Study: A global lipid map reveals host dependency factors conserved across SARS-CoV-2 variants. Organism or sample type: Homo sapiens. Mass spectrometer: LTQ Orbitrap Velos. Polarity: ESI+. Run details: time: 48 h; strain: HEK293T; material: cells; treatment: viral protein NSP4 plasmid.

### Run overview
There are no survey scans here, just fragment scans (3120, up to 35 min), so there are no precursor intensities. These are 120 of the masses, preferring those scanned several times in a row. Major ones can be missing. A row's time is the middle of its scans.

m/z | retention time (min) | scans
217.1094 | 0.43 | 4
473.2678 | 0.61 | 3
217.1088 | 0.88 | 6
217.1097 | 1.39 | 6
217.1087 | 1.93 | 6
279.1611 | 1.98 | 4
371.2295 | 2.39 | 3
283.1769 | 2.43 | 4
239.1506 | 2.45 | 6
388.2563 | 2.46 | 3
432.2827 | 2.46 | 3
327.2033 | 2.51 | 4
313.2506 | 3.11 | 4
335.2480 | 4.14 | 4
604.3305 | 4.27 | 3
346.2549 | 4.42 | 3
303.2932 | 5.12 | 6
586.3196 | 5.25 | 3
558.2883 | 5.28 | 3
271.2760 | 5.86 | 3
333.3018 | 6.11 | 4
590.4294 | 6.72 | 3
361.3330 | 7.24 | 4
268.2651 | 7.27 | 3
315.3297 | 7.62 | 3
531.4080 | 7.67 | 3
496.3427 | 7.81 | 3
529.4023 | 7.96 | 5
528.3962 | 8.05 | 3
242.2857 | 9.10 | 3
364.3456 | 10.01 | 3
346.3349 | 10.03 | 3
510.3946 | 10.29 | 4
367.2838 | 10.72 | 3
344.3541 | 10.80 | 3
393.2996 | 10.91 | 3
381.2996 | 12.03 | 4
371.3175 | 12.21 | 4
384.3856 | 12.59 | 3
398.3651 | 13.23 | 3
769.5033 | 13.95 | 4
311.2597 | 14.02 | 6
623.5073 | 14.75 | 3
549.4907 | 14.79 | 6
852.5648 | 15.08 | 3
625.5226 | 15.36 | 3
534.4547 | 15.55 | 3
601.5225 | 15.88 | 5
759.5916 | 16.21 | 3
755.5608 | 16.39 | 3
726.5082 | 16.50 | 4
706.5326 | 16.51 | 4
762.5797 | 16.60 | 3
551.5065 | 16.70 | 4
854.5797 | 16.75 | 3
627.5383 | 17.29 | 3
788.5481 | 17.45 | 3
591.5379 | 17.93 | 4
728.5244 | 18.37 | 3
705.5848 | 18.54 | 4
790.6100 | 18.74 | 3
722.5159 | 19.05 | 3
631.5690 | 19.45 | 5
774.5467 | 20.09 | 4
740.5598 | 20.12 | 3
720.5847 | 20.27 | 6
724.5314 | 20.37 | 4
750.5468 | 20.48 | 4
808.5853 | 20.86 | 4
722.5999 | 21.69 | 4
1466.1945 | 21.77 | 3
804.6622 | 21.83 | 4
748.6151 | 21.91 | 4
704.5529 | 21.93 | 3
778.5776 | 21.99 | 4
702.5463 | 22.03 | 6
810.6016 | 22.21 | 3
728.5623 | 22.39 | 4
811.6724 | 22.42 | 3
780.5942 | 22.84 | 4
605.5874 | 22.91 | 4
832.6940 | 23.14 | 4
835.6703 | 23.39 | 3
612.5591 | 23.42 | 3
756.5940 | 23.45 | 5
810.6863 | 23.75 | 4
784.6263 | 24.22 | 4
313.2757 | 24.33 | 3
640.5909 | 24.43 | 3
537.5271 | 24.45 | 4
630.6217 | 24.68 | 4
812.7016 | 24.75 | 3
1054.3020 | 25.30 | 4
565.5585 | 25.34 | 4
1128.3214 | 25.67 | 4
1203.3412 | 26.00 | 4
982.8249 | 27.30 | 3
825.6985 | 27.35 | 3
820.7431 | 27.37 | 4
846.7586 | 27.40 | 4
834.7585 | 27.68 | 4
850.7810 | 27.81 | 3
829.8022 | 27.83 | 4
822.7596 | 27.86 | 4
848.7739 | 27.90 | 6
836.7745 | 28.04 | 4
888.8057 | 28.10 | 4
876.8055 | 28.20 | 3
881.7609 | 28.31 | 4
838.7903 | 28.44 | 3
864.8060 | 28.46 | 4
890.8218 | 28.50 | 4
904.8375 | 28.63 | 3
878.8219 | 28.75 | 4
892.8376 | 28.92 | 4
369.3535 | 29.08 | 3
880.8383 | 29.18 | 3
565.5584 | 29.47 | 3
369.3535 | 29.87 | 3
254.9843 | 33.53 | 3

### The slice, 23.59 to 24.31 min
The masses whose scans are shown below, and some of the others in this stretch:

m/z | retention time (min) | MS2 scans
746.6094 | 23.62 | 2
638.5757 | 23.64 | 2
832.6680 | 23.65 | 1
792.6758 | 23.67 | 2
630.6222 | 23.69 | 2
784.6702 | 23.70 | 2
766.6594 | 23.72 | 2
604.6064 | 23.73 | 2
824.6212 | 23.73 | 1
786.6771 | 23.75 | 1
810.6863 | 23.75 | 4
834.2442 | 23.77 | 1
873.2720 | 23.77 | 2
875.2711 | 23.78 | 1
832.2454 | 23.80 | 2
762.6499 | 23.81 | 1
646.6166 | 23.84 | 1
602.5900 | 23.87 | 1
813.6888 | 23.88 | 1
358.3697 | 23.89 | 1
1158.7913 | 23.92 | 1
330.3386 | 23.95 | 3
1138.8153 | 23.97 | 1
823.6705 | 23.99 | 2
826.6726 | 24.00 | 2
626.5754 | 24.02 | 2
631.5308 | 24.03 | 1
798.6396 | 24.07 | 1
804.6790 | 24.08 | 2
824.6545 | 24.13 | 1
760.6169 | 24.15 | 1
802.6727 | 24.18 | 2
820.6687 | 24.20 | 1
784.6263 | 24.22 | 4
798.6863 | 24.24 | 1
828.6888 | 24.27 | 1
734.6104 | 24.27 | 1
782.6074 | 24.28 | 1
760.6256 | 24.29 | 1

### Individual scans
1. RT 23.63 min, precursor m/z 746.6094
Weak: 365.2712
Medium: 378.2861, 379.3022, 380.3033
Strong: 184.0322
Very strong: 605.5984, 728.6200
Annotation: Best ion formula, uncertain: C42H85NO7P+. Some main peaks are unassigned, so the spectrum may be mixed.

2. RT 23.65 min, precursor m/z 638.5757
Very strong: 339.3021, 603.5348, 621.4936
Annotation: Composition C39H76NO5+; not identified further.

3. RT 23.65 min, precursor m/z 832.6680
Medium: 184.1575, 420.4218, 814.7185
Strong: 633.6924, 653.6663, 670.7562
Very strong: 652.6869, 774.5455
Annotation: Best ion formula, uncertain: C48H91NNaO8+. This ion alone may not settle the call.

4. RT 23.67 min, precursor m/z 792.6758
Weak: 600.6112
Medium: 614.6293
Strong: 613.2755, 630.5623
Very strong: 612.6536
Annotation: Composition C48H90NO7+; not identified further. A better scan would help confirm this.

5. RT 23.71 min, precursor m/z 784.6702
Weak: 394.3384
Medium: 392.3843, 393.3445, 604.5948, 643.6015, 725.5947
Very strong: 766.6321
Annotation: Best ion formula, uncertain: C46H90NO8+. A better scan would help confirm this.

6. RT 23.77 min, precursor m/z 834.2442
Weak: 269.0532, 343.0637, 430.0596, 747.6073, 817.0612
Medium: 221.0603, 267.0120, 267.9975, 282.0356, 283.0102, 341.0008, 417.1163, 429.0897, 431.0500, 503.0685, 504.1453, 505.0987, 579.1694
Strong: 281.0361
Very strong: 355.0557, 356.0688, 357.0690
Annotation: Likely siloxane background ion. A better scan would help confirm this.

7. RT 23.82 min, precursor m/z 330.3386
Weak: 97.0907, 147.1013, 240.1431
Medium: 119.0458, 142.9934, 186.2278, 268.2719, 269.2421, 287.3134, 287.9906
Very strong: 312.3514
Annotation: Best ion formula, uncertain: C20H44NO2+. Some main peaks are unassigned, so the spectrum may be mixed.

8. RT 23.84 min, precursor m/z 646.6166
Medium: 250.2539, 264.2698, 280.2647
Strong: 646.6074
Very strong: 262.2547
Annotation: Ion C42H80NO3+, likely [M+H]+ of C42H79NO3; structure open. A better scan would help confirm this.
Peaks: 280.2647: C18H34NO+; 264.2698: C18H34N+; 262.2547: C18H32N+; 250.2539: C17H32N+

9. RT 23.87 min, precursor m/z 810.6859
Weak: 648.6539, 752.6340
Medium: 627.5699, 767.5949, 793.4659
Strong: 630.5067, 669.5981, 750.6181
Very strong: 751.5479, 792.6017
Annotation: Best ion formula, uncertain: C48H92NO8+. Some main peaks are unassigned, so the spectrum may be mixed.

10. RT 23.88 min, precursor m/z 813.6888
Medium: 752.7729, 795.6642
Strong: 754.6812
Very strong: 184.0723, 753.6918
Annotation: Best ion formula, uncertain: C47H94N2O6P+.

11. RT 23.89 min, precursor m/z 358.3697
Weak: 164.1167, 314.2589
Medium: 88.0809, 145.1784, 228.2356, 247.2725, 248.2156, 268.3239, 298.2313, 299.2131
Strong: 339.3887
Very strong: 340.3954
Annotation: Best ion formula, uncertain: C22H48NO2+.

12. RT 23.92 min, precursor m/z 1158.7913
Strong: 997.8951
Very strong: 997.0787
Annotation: Best ion formula, uncertain: C60H113NNaO18+. This ion alone may not settle the call. Some main peaks are unassigned, so the spectrum may be mixed.

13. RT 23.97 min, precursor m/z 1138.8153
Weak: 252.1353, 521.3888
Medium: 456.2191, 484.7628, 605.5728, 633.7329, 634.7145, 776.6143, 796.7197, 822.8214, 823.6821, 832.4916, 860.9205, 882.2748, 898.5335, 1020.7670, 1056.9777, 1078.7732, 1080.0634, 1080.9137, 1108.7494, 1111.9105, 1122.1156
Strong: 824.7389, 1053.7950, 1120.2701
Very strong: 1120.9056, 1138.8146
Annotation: Best ion formula, uncertain: C60H114NO18+. What was isolated is the M+2 isotope of that ion.

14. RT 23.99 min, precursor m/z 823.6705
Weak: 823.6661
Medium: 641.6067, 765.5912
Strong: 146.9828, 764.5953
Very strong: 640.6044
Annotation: Ion C46H93N2NaO6P+, likely [M+Na]+ of C46H93N2O6P; structure open. Likely class: Sphingolipids.
Peaks: 823.6661: C46H93N2NaO6P+ precursor; 765.5912: C42H83N2NaO6P+ (loss of C4H10); 764.5953: C43H84NNaO6P+ (loss of C3H9N); 640.6044: C41H79NNaO2+; 146.9828: C2H5NaO4P+

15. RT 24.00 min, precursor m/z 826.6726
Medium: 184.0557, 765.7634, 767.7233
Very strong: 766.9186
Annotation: Best ion formula, uncertain: C48H93NO7P+. A better scan would help confirm this. Some main peaks are unassigned, so the spectrum may be mixed.

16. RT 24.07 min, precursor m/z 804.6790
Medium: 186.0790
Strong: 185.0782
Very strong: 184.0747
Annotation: Likely the lipid PC O-38:1 (C46H92NO7P, [M+H]+). What was isolated is the M+2 isotope of that ion.

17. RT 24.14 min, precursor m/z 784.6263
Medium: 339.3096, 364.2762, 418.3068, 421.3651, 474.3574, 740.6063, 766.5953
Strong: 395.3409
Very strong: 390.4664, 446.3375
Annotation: Best ion formula, uncertain: C45H87NO7P+. A better scan would help confirm this. Some main peaks are unassigned, so the spectrum may be mixed.

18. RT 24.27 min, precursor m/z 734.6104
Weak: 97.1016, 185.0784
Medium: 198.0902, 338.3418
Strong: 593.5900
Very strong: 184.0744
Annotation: Composition C41H85NO7P+; not identified further. Likely class: Glycerophospholipids.
Peaks: 593.5900: C39H77O3+; 198.0902: C6H17NO4P+; 184.0744: C5H15NO4P+; 97.1016: C7H13+

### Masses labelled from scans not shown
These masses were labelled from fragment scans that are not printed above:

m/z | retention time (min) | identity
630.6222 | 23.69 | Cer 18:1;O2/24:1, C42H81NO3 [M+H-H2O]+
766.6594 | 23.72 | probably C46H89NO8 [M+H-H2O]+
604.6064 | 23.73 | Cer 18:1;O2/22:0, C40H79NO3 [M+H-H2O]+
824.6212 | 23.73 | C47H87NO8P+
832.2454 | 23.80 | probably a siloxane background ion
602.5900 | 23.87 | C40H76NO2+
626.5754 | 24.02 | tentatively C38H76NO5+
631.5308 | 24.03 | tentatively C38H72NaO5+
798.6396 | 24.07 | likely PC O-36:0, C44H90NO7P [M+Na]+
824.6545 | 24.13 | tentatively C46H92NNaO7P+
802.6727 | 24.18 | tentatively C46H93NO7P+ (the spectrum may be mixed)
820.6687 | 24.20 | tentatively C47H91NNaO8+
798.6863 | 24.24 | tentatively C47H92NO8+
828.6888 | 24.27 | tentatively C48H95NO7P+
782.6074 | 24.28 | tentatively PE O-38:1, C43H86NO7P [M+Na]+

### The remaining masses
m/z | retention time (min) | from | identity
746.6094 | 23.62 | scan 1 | tentatively C42H85NO7P+ (the spectrum may be mixed)
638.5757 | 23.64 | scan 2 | probably C39H76NO5+
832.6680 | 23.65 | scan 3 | tentatively C48H91NNaO8+
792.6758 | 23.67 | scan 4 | probably C48H90NO7+
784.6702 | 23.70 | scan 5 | tentatively C46H90NO8+
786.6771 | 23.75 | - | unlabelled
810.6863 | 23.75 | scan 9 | tentatively C48H92NO8+ (the spectrum may be mixed)
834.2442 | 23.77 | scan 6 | probably a siloxane background ion
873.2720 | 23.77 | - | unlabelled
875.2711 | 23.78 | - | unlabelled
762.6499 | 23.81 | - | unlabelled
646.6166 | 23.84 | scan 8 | probably C42H79NO3 [M+H]+
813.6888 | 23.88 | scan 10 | tentatively C47H94N2O6P+
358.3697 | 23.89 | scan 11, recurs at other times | tentatively C22H48NO2+ (perhaps background, or a peak's tail)
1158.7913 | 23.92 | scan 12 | tentatively C60H113NNaO18+ (the spectrum may be mixed)
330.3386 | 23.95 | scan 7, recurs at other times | tentatively C20H44NO2+ (the spectrum may be mixed) (perhaps background, or a peak's tail)
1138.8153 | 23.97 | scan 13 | perhaps an isotope peak of C60H114NO18+
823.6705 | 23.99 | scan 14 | probably C46H93N2O6P [M+Na]+
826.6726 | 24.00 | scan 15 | tentatively C48H93NO7P+ (the spectrum may be mixed)
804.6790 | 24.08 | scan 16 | perhaps an isotope peak of C46H93NO7P+
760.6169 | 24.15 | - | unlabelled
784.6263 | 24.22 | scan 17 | tentatively C45H87NO7P+ (the spectrum may be mixed)
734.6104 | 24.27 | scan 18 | C41H85NO7P+
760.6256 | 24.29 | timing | probably [M+H]+ of the molecule that gives 782.6074 (tentatively PE O-38:1)

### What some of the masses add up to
- At 24.28 min, 2 masses probably come from one molecule, tentatively PE O-38:1 (C43H86NO7P): 782.6074 [M+Na]+ and 760.6256 [M+H]+.